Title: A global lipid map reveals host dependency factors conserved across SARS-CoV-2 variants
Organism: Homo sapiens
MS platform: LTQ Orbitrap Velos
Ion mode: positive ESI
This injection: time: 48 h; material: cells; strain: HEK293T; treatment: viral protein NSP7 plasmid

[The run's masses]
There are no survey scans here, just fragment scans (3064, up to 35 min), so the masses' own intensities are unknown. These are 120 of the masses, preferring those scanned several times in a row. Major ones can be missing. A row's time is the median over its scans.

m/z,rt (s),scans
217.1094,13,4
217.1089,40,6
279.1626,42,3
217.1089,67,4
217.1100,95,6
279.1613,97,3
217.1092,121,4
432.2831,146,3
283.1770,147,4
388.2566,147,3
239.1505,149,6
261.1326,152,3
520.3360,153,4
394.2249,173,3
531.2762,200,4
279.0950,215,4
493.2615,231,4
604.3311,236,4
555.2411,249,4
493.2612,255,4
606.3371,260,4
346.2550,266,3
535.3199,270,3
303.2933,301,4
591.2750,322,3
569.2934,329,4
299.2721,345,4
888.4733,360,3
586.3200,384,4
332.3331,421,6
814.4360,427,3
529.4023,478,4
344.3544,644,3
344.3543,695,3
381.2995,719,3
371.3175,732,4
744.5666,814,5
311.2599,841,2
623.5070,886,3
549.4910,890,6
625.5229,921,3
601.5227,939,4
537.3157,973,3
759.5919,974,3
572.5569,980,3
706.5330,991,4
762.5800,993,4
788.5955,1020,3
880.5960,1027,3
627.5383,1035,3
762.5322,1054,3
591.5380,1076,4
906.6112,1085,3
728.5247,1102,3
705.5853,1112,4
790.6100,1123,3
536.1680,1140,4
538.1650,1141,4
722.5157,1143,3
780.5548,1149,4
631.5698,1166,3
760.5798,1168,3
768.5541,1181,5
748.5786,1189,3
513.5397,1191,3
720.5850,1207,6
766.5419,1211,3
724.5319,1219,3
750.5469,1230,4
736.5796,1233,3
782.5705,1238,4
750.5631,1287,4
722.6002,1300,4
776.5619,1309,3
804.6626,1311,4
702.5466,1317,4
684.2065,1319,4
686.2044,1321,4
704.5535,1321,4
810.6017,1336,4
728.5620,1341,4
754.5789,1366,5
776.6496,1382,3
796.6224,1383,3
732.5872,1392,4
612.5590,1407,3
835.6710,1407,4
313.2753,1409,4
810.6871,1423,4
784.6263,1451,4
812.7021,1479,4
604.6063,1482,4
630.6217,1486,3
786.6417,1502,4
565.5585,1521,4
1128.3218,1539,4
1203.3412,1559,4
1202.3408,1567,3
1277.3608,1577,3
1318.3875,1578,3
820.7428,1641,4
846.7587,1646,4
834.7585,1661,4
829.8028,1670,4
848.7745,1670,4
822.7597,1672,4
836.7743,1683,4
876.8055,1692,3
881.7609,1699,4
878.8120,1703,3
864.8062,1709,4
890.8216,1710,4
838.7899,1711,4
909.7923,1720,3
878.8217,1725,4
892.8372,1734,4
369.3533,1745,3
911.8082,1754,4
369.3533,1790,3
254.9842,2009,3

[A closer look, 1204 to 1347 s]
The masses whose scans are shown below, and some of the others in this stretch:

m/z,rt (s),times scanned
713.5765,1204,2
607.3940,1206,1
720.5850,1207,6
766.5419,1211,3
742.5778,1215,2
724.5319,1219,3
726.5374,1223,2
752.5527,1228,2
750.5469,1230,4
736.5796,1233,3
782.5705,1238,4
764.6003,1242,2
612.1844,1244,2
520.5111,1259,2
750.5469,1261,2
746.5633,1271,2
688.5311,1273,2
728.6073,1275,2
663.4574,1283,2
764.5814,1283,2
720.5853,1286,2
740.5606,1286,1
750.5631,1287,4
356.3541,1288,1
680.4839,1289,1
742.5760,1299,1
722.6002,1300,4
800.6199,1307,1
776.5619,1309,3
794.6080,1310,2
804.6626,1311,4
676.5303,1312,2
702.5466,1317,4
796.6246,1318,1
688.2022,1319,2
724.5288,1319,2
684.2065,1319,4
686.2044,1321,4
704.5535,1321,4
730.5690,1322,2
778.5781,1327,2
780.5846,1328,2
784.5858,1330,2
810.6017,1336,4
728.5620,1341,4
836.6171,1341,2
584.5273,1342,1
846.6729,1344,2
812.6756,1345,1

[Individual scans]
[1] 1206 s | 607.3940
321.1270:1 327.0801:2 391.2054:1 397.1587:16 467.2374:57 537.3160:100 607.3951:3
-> Fragment formulas: 537.3160 C33H46O4P+, 467.2374 C28H36O4P+, 397.1587 C23H26O4P+. Likely formula C38H55O4P ([M+H]+, ion C38H56O4P+). Confidence 0.88. Likely class: Organic phosphoric acids and derivatives.
Structure candidates for C38H55O4P [M+H]+, most likely first:
- CCC(C)(C)c1ccc(OP(=O)(Oc2ccccc2)Oc2ccc(C(C)(C)CC)cc2C(C)(C)CC)c(C(C)(C)CC)c1 (in silico) (0.10)
- CCC(C)(C)c1ccc(OP(=O)(Oc2ccc(C(C)(C)CC)cc2)Oc2ccc(C(C)(C)CC)cc2C(C)(C)CC)cc1 (in silico) (0.06)
- something else (0.84)

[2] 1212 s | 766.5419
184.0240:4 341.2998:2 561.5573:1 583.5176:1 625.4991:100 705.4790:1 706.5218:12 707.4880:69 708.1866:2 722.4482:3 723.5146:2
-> Neutral losses: C2H4O2 to 706.5218. Peaks explained: 706.5218 C41H73NO6P+, 625.4991 C37H70O5P+. Tentatively the lipid PA 40:6 (C43H73O8P, [M+NH4]+). Confidence 0.63.

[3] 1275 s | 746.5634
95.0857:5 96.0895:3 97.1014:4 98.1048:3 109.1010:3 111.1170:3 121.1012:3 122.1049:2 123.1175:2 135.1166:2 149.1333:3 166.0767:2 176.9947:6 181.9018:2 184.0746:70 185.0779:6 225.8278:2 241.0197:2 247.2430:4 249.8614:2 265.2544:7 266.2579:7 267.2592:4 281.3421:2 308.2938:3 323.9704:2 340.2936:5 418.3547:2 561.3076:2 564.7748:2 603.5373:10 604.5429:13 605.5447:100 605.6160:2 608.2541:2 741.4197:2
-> Neutral losses: C2H8NO4P to 605.5447. Small ions: 95.0857 C7H11+. No formula scored well. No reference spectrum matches.

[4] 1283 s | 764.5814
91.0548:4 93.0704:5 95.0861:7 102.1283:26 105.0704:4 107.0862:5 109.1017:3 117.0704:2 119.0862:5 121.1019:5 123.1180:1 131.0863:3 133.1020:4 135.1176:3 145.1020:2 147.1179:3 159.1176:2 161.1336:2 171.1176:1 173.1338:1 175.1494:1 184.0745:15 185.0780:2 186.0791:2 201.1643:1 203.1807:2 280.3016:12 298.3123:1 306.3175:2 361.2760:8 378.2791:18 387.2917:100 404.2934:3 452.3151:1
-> Small ions: 119.0862 C9H11+, 102.1283 C6H16N+, 95.0861 C7H11+, 93.0704 C7H9+. No formula scored well. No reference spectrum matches.

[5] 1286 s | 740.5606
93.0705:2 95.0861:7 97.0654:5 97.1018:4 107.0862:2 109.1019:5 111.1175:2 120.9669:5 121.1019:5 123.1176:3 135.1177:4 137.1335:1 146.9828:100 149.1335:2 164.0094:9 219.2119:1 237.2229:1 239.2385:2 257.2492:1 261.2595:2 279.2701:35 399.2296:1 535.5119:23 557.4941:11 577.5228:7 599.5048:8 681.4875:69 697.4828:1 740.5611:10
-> Neutral losses: C3H9N to 681.4875. Likely formula C40H80NO7P ([M+Na]+, ion C40H80NNaO7P+). Confidence 0.88. Likely class: Glycerophospholipids.

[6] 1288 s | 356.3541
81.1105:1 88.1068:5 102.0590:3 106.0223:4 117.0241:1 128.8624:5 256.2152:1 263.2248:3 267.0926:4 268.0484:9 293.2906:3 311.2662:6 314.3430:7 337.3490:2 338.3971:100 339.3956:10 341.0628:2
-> Ion formula C22H46NO2+; adduct and structure open. Much of the strong signal is not assigned to this ion.

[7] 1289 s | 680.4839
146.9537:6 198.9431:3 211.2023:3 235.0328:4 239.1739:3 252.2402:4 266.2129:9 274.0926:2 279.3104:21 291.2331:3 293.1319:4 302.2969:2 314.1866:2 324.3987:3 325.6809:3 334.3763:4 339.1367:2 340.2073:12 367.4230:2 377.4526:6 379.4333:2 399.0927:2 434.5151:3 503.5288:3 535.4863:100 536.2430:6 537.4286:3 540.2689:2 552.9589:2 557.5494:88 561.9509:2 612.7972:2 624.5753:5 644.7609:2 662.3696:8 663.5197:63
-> Best ion formula, uncertain: C42H67NO4P+. Another ion of the same compound would help confirm this. Much of the strong signal is not assigned to this ion.

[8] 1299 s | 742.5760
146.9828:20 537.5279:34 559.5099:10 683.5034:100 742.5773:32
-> Neutral losses: C3H9N to 683.5034. Likely formula C40H82NO7P ([M+Na]+, ion C40H82NNaO7P+). Confidence 0.95.

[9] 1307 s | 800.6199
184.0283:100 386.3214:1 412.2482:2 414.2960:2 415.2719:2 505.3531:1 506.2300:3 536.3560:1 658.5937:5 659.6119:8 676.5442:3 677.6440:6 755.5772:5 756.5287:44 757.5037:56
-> Best ion formula, uncertain: C45H87NO8P+. A better scan would help confirm this. Much of the strong signal is not assigned to this ion.

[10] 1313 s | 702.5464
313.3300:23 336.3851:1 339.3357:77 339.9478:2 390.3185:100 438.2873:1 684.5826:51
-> Best ion formula, uncertain: C39H77NO7P+. A better scan would help confirm this. Much of the strong signal is not assigned to this ion.

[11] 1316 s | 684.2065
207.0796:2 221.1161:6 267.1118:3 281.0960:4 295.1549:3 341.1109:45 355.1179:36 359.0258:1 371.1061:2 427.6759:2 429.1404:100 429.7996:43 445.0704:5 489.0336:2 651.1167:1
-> Reads as siloxane background ion. A better scan would help confirm this. Confidence 0.93.

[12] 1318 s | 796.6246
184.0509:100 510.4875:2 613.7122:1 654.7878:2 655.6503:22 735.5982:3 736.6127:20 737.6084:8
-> Best ion formula, uncertain: C46H87NO7P+. Confidence 0.51.

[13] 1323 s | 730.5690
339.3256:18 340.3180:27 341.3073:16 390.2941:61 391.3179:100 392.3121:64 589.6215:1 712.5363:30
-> Best ion formula, uncertain: C41H79NO7P+. The selected precursor is its M+2 isotope peak.

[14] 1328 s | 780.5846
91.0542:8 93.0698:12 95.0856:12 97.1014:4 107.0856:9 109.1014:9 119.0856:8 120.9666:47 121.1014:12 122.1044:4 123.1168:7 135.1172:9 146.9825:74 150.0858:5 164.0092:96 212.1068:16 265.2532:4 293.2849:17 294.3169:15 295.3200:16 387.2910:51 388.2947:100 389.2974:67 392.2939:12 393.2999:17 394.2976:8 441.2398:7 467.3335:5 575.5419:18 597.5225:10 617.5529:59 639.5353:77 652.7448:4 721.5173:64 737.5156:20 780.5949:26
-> Small ions: 121.1014 C9H13+, 109.1014 C8H13+, 107.0856 C8H11+, 95.0856 C7H11+, 93.0698 C7H9+. No formula scored well. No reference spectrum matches.

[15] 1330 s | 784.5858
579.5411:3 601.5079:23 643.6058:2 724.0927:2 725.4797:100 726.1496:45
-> Best ion formula, uncertain: C42H84NNaO8P+. A better scan would help confirm this. Much of the strong signal is not assigned to this ion.

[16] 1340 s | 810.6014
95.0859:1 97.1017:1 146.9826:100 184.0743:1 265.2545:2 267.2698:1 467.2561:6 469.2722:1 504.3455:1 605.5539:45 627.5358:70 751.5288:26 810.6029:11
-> Neutral losses: C3H9N to 751.5288. Best ion formula, uncertain: C44H86NNaO8P+. A better scan would help confirm this. Confidence 0.89.

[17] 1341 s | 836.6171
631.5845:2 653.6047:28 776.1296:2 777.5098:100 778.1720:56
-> Best ion formula, uncertain: C46H88NNaO8P+. A better scan would help confirm this. Much of the strong signal is not assigned to this ion.

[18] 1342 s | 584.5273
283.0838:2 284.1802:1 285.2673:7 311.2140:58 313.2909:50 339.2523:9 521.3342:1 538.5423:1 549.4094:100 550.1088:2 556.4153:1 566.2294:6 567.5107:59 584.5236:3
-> Best ion formula, uncertain: C35H70NO5+. A better scan would help confirm this. Much of the strong signal is not assigned to this ion.

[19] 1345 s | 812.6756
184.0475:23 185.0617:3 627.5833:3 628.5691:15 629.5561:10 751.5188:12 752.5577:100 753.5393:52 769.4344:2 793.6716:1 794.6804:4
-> Best ion formula, uncertain: C47H92N2O6P+. The selected precursor is its M+1 isotope peak.

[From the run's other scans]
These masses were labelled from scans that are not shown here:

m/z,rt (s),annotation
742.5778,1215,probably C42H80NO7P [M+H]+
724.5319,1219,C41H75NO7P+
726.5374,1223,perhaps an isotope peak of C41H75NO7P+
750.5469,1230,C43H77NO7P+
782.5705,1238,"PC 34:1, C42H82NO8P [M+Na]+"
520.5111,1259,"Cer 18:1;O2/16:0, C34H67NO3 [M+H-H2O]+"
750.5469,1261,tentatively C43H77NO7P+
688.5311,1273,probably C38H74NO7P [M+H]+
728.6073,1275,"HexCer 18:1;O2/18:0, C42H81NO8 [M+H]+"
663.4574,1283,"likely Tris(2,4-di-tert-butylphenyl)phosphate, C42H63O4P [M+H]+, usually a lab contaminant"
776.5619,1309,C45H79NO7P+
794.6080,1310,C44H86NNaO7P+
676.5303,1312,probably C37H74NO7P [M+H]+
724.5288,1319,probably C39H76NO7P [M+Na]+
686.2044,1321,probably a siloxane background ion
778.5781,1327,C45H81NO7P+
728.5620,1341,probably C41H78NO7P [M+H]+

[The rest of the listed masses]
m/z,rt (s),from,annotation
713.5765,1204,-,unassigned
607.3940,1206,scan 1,probably C38H55O4P [M+H]+
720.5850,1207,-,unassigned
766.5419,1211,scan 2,"tentatively PA 40:6, C43H73O8P [M+NH4]+"
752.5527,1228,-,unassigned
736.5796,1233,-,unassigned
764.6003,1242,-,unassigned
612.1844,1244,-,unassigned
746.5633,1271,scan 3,unassigned
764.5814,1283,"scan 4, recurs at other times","unassigned (perhaps background, or a peak's tail)"
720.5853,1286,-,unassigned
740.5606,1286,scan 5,probably C40H80NO7P [M+Na]+
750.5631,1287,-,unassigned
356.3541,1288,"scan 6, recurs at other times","probably C22H46NO2+ (the spectrum may be mixed) (perhaps background, or a peak's tail)"
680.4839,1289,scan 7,tentatively C42H67NO4P+ (the spectrum may be mixed)
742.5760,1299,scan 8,probably C40H82NO7P [M+Na]+
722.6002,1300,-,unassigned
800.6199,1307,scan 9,tentatively C45H87NO8P+ (the spectrum may be mixed)
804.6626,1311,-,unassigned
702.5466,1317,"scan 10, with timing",probably [M+H]+ of the molecule that gives 724.5288 (C39H76NO7P)
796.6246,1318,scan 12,tentatively C46H87NO7P+
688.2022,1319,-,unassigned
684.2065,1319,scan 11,probably a siloxane background ion
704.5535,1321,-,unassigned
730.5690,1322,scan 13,perhaps an isotope peak of C41H79NO7P+
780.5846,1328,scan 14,unassigned
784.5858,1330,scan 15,tentatively C42H84NNaO8P+ (the spectrum may be mixed)
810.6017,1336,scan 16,tentatively C44H86NNaO8P+
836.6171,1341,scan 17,tentatively C46H88NNaO8P+ (the spectrum may be mixed)
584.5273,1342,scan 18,tentatively C35H70NO5+ (the spectrum may be mixed)
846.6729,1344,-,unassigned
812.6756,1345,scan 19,perhaps an isotope peak of C47H92N2O6P+

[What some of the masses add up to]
- At 1319 s, 2 masses probably come from one molecule, C39H76NO7P: 724.5288 [M+Na]+ and 702.5466 [M+H]+.